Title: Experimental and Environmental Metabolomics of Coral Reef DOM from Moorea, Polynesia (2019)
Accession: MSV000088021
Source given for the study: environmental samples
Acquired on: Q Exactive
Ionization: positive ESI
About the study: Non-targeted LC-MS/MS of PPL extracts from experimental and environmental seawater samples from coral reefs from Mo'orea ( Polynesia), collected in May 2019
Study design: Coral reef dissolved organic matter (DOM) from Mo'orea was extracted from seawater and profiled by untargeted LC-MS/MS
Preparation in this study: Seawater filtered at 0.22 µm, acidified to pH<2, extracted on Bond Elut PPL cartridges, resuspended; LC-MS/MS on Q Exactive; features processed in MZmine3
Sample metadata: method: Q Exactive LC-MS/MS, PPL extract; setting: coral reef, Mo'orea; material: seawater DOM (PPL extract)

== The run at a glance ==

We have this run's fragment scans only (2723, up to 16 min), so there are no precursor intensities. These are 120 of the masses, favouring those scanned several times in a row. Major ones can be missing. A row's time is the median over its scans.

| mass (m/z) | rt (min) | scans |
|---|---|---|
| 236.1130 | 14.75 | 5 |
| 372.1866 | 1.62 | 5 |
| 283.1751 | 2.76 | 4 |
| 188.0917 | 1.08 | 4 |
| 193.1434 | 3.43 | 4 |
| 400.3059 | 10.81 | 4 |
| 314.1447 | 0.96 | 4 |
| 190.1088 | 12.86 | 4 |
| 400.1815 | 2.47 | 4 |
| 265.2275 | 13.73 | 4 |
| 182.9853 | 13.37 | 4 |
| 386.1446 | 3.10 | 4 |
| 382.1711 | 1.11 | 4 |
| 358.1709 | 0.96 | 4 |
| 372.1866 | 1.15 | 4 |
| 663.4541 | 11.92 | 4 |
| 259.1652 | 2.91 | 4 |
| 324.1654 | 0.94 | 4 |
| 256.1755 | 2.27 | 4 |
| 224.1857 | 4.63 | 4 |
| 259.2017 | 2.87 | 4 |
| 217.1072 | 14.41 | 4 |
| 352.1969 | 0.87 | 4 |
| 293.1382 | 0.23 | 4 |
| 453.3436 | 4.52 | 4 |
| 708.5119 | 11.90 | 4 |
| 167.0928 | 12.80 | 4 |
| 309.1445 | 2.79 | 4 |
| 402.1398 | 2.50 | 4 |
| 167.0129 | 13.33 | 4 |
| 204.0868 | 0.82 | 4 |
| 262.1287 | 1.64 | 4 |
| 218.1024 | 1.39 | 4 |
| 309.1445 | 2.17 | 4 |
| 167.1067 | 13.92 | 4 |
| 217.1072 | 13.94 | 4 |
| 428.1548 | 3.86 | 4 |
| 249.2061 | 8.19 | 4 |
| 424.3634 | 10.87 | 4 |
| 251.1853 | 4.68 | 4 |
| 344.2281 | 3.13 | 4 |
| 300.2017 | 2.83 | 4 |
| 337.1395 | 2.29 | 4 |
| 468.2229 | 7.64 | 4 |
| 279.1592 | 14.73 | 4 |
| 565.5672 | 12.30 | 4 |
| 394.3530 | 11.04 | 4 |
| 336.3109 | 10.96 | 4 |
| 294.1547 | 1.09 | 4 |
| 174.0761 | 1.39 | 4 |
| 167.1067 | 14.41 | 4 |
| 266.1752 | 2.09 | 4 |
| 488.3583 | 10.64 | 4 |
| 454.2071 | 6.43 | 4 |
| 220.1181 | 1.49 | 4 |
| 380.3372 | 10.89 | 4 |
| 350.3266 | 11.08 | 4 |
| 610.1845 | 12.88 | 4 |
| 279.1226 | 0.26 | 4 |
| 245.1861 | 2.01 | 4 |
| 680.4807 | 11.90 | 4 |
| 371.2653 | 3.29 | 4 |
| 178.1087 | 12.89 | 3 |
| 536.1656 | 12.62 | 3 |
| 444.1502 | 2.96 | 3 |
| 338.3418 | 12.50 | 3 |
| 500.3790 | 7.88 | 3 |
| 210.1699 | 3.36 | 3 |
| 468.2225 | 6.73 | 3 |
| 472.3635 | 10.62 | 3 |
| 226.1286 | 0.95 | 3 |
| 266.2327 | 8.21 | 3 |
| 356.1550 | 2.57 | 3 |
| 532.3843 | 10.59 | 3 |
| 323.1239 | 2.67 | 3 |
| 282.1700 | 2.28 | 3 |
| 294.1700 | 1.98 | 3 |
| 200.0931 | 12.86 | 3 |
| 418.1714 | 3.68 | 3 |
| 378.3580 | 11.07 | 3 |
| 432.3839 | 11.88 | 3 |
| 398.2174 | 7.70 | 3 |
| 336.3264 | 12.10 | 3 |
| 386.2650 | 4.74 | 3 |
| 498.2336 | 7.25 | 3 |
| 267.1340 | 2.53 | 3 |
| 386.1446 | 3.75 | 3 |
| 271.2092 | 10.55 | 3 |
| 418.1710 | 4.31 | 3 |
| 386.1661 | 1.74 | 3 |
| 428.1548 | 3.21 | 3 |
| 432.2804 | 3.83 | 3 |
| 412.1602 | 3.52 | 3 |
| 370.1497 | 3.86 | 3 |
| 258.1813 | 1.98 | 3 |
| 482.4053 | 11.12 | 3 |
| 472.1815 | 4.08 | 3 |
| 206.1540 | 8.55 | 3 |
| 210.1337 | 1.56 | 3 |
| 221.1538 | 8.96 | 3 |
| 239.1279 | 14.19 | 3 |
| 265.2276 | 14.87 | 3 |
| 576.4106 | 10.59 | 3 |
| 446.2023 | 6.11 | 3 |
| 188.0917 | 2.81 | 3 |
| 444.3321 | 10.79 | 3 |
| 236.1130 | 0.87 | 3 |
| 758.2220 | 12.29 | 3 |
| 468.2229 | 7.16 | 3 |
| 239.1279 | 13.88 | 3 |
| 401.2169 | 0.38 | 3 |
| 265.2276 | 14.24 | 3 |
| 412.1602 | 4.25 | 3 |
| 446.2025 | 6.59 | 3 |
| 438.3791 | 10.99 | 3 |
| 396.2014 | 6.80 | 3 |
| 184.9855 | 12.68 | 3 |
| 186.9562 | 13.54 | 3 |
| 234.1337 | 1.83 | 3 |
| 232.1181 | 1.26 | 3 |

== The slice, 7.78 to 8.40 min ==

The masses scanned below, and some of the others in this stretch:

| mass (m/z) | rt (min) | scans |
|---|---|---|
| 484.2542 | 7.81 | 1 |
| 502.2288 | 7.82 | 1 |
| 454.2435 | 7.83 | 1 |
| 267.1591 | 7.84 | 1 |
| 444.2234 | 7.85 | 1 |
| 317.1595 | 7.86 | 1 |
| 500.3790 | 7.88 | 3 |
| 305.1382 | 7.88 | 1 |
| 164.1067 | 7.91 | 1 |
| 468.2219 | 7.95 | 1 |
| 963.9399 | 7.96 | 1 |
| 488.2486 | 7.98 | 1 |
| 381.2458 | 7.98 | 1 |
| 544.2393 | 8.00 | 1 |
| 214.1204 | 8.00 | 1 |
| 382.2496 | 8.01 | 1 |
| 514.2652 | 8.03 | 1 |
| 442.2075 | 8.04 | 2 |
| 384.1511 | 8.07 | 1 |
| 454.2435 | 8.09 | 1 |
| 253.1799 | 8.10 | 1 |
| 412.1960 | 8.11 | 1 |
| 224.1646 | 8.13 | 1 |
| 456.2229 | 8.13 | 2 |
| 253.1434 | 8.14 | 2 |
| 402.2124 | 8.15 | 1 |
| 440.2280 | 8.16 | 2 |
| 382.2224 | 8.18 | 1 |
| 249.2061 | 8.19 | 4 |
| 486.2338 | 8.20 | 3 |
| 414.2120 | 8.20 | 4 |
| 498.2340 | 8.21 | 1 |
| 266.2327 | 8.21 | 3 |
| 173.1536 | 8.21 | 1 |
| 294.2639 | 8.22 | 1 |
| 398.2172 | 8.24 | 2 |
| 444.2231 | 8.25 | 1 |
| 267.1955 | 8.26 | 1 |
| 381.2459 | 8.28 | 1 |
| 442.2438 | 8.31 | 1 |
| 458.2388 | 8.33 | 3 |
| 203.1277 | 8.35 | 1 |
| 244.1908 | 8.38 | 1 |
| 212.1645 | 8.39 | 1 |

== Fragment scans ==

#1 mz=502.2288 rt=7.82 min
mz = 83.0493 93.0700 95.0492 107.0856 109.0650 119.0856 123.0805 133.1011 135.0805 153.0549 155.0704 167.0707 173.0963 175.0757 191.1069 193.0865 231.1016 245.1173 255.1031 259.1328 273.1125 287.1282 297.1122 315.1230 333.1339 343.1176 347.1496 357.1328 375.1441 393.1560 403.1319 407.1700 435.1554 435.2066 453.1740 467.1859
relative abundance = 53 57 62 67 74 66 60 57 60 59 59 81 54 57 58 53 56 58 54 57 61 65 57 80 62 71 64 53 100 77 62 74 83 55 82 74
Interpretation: Best ion formula, uncertain: C23H36NO11+. Another ion of the same compound would help confirm this.

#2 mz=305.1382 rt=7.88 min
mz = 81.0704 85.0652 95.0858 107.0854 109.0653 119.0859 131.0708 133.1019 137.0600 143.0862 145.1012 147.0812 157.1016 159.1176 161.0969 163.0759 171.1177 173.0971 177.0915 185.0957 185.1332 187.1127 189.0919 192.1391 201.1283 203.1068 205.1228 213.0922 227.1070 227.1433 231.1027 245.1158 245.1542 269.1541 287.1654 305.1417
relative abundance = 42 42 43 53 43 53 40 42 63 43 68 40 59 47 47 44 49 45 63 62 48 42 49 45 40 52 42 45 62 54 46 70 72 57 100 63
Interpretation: Neutral losses: C5H8O4 to 173.0971, C6H10O5 to 143.0862. Assigned ions: 227.1070 C15H15O2+, 185.0957 C13H13O+, 177.0915 C11H13O2+, 157.1016 C12H13+, 145.1012 C11H13+, 137.0600 C8H9O2+. Best ion formula, uncertain: C17H21O5+.
Chance of each structure for C17H20O5 [M+H]+: 0.38 Matricarin, CC(=O)OC1CC(C)=C2C(=O)C=C(C)C2C2OC(=O)C(C)C12; 0.04 C=C1CC(OC(C)=O)C2C(=C)C(=O)OC2C2C(C)C(=O)CC12; 0.58 something else

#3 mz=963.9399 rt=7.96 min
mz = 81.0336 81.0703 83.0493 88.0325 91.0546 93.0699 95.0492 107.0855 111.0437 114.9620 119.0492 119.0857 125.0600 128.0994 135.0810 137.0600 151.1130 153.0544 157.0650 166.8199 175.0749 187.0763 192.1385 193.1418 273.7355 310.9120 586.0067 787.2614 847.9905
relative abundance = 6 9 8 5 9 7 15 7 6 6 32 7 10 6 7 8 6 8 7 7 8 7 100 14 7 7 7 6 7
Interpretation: Low-mass fragments fit 153.0544 C8H9O3+, 125.0600 C7H9O2+, 95.0492 C6H7O+, 91.0546 C7H7+, 81.0703 C6H9+.

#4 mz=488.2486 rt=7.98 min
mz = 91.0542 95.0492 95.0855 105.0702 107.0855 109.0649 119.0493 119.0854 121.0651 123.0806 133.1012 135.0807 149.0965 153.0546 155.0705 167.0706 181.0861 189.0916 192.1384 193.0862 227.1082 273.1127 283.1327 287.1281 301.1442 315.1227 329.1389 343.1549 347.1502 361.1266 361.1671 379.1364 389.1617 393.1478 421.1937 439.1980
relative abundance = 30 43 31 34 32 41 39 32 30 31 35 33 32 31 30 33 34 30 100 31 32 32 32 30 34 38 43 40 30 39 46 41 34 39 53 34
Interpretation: Best ion formula, uncertain: C23H38NO10+. Another ion of the same compound would help confirm this.

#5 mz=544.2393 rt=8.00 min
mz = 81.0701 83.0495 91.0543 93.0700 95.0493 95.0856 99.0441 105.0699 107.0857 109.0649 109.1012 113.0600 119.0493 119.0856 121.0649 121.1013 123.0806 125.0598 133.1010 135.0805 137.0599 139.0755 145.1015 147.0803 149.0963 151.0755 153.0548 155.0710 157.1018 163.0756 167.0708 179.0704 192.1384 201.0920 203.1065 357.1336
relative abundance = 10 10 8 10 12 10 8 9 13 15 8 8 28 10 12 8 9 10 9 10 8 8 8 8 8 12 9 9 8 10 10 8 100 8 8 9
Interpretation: Assigned ions: 192.1384 C12H18NO+, 119.0493 C8H7O+, 109.0649 C7H9O+. Best ion formula, uncertain: C25H38NO12+.

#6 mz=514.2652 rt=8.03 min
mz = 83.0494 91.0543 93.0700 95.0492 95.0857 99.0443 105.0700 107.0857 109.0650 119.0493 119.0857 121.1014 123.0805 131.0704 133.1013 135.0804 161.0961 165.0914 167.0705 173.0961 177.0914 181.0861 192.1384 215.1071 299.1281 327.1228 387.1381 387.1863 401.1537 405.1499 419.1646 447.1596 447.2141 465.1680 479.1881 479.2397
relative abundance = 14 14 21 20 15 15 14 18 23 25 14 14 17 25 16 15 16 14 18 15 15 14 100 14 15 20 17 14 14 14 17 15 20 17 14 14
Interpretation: Best ion formula, uncertain: C25H40NO10+. Another ion of the same compound would help confirm this.

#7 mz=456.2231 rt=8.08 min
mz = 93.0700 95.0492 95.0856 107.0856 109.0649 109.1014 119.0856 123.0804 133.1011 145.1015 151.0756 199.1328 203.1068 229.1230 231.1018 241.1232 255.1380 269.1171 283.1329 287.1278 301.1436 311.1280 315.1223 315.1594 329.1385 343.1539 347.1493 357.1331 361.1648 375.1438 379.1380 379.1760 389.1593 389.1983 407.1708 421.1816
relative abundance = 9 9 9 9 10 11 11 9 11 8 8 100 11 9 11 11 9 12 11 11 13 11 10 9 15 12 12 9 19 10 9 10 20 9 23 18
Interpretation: Fragment formulas: 407.1708 C21H27O8+, 389.1593 C21H25O7+, 361.1648 C20H25O6+, 199.1328 C11H19O3+. Likely formula C22H30O9 ([M+NH4]+, ion C22H34NO9+).

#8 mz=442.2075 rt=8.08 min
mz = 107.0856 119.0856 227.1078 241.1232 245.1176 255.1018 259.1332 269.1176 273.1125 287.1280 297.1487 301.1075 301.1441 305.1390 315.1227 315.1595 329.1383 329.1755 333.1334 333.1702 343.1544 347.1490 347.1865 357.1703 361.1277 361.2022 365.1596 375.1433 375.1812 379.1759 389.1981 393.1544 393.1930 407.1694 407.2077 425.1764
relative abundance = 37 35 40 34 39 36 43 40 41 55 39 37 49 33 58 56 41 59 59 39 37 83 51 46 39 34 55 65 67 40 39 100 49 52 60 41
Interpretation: Assigned product ions: 393.1544 C20H25O8+, 375.1433 C20H23O7+, 347.1490 C19H23O6+, 329.1755 C20H25O4+. Likely formula C21H28O9 ([M+NH4]+, ion C21H32NO9+).

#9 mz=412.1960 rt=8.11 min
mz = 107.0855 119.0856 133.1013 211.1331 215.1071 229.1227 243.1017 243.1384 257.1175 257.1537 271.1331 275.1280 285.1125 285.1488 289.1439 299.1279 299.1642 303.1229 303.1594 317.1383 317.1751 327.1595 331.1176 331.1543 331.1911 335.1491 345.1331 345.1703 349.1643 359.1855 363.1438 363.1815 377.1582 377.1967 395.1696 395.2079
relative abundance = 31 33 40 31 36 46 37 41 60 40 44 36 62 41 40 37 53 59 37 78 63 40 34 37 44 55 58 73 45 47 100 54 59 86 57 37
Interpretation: Assigned product ions: 363.1438 C19H23O7+, 317.1751 C19H25O4+, 317.1383 C18H21O5+. Likely formula C20H26O8 ([M+NH4]+, ion C20H30NO8+).

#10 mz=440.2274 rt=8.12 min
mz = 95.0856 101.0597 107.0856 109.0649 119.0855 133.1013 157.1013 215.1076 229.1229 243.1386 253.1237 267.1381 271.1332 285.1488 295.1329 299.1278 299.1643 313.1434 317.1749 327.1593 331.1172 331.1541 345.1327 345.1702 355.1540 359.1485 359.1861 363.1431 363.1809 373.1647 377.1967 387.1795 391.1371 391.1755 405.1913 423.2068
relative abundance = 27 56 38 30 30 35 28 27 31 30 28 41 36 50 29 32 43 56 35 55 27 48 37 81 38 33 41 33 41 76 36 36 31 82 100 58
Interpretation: Peaks explained: 405.1913 C22H29O7+, 391.1755 C21H27O7+, 373.1647 C21H25O6+, 345.1702 C20H25O5+. Likely formula C22H30O8 ([M+NH4]+, ion C22H34NO8+).

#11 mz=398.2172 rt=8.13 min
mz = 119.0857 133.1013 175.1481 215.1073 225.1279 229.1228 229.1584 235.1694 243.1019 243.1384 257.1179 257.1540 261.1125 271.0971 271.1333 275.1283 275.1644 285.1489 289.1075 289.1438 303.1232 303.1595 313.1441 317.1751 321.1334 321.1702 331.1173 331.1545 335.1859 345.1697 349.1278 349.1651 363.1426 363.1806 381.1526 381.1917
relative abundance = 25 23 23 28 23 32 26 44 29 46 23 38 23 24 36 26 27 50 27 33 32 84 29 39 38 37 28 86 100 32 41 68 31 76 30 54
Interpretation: Peaks explained: 363.1806 C20H27O6+, 335.1859 C19H27O5+, 331.1545 C19H23O5+, 303.1595 C18H23O4+. Likely formula C20H28O7 ([M+NH4]+, ion C20H32NO7+).

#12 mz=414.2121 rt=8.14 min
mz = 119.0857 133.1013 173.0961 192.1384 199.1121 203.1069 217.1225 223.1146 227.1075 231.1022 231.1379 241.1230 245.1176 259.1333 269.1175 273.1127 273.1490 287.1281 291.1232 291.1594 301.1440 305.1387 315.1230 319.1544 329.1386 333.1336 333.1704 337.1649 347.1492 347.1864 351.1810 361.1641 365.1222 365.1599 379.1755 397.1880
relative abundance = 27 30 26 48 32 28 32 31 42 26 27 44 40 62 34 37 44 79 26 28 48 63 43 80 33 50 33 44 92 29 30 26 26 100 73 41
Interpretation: Fragment formulas: 365.1599 C19H25O7+, 347.1492 C19H23O6+, 319.1544 C18H23O5+, 287.1281 C17H19O4+. Ion formula C20H32NO8+; adduct and structure open.

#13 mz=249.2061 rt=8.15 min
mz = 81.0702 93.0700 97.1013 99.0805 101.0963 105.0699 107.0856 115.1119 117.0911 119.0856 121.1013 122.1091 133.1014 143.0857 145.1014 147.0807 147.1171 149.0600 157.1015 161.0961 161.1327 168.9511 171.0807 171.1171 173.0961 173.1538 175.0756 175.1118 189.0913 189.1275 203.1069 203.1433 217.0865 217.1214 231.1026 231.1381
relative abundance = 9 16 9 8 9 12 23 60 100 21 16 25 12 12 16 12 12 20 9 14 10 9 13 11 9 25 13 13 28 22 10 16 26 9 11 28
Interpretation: Assigned ions: 173.1538 C10H21O2+, 117.0911 C6H13O2+, 115.1119 C7H15O+. Likely formula C13H28O4 ([M+H]+, ion C13H29O4+). Class: Organooxygen compounds.

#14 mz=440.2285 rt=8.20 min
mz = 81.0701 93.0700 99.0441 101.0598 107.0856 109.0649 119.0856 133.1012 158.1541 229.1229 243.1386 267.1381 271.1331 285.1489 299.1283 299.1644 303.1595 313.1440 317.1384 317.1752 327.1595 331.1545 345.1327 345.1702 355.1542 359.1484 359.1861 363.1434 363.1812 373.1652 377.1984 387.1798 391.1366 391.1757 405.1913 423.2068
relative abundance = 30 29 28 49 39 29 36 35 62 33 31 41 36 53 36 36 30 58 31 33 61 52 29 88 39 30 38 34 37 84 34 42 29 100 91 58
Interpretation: Fragments: 405.1913 C22H29O7+, 391.1757 C21H27O7+, 373.1652 C21H25O6+, 345.1702 C20H25O5+. Ion formula C22H34NO8+; adduct and structure open.

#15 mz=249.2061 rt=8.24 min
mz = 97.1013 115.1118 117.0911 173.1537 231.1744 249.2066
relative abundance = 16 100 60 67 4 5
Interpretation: Fragment formulas: 173.1537 C10H21O2+, 117.0911 C6H13O2+, 115.1118 C7H15O+, 97.1013 C7H13+. Likely formula C13H28O4 ([M+H]+, ion C13H29O4+). Class: Organooxygen compounds.

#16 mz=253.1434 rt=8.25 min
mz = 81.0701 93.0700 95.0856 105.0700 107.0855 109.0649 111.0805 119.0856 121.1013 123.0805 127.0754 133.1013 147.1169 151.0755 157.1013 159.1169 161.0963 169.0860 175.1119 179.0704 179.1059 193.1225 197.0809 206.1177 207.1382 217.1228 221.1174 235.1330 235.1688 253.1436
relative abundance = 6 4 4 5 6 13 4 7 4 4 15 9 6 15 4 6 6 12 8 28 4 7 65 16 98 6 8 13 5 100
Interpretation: Assigned product ions: 207.1382 C13H19O2+, 197.0809 C10H13O4+, 179.0704 C10H11O3+. Likely formula C14H20O4 ([M+H]+, ion C14H21O4+).

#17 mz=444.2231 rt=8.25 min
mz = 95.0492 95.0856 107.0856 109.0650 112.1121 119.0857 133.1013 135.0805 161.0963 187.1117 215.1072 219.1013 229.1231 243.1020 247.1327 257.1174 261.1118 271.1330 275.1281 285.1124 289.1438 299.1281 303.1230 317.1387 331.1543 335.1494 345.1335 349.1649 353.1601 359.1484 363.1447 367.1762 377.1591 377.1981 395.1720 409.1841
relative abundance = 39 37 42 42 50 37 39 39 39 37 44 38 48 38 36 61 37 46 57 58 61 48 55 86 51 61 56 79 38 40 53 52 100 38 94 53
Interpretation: Assigned product ions: 377.1591 C20H25O7+, 349.1649 C19H25O6+, 317.1387 C18H21O5+. Ion formula C21H34NO9+; adduct and structure open.

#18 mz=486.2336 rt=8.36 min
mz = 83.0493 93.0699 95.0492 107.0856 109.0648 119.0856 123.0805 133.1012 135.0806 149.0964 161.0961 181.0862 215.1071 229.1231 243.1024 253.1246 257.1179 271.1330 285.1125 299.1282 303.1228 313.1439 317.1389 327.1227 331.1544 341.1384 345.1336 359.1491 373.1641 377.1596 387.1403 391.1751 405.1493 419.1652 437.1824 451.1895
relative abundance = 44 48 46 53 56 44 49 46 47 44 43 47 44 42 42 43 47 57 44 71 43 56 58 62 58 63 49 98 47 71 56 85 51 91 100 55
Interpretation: Assigned product ions: 391.1751 C21H27O7+, 377.1596 C20H25O7+, 359.1491 C20H23O6+, 341.1384 C20H21O5+, 109.0648 C7H9O+, 107.0856 C8H11+. Likely formula C23H32O10 ([M+NH4]+, ion C23H36NO10+).

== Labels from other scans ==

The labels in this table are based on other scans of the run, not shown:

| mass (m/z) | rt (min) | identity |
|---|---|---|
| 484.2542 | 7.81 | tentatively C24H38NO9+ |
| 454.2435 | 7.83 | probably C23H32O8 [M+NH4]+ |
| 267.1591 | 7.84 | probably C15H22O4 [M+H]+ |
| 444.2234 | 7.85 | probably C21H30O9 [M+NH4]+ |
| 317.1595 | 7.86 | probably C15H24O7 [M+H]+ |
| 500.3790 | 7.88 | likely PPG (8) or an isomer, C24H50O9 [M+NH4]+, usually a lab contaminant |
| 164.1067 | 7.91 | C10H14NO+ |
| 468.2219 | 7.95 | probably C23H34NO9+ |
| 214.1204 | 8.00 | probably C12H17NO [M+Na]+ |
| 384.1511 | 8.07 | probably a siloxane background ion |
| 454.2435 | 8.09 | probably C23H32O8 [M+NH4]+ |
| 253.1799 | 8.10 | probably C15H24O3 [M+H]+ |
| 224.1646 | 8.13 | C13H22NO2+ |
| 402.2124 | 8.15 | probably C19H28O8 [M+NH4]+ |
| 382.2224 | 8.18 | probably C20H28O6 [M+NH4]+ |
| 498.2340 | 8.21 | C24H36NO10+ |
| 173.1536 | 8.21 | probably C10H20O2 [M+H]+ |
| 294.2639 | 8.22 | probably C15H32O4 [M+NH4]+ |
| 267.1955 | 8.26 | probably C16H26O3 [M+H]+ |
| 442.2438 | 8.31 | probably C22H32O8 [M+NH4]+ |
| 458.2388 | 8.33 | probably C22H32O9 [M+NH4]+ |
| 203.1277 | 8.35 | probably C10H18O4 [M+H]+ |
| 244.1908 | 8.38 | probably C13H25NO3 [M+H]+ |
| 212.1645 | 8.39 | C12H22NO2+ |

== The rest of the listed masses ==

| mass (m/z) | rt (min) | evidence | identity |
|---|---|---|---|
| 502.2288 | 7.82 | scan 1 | tentatively C23H36NO11+ |
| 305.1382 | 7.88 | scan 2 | tentatively C17H21O5+ |
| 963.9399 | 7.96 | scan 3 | unknown |
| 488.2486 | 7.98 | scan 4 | tentatively C23H38NO10+ |
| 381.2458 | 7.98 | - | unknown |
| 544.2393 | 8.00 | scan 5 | tentatively C25H38NO12+ |
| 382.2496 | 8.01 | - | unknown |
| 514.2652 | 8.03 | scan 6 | tentatively C25H40NO10+ |
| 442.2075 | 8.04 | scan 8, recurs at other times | probably C21H28O9 [M+NH4]+ (perhaps background, or a peak's tail) |
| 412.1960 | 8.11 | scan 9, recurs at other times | probably C20H26O8 [M+NH4]+ (perhaps background, or a peak's tail) |
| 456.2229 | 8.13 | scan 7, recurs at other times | probably C22H30O9 [M+NH4]+ (perhaps background, or a peak's tail) |
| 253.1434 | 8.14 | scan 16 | probably C14H20O4 [M+H]+ |
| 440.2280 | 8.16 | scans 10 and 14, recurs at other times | probably C22H30O8 [M+NH4]+ (perhaps background, or a peak's tail) |
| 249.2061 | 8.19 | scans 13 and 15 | probably C13H28O4 [M+H]+ |
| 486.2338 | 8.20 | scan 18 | probably C23H32O10 [M+NH4]+ |
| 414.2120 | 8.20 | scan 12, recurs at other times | C20H32NO8+ (perhaps background, or a peak's tail) |
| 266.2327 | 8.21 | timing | probably [M+NH4]+ of the molecule that gives 249.2061 (C13H28O4) |
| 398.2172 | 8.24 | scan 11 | probably C20H28O7 [M+NH4]+ |
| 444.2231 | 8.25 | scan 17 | C21H34NO9+ |
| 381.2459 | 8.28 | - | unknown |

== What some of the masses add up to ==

- At 8.19 min, 2 masses probably come from one molecule, C13H28O4: 249.2061 [M+H]+ and 266.2327 [M+NH4]+.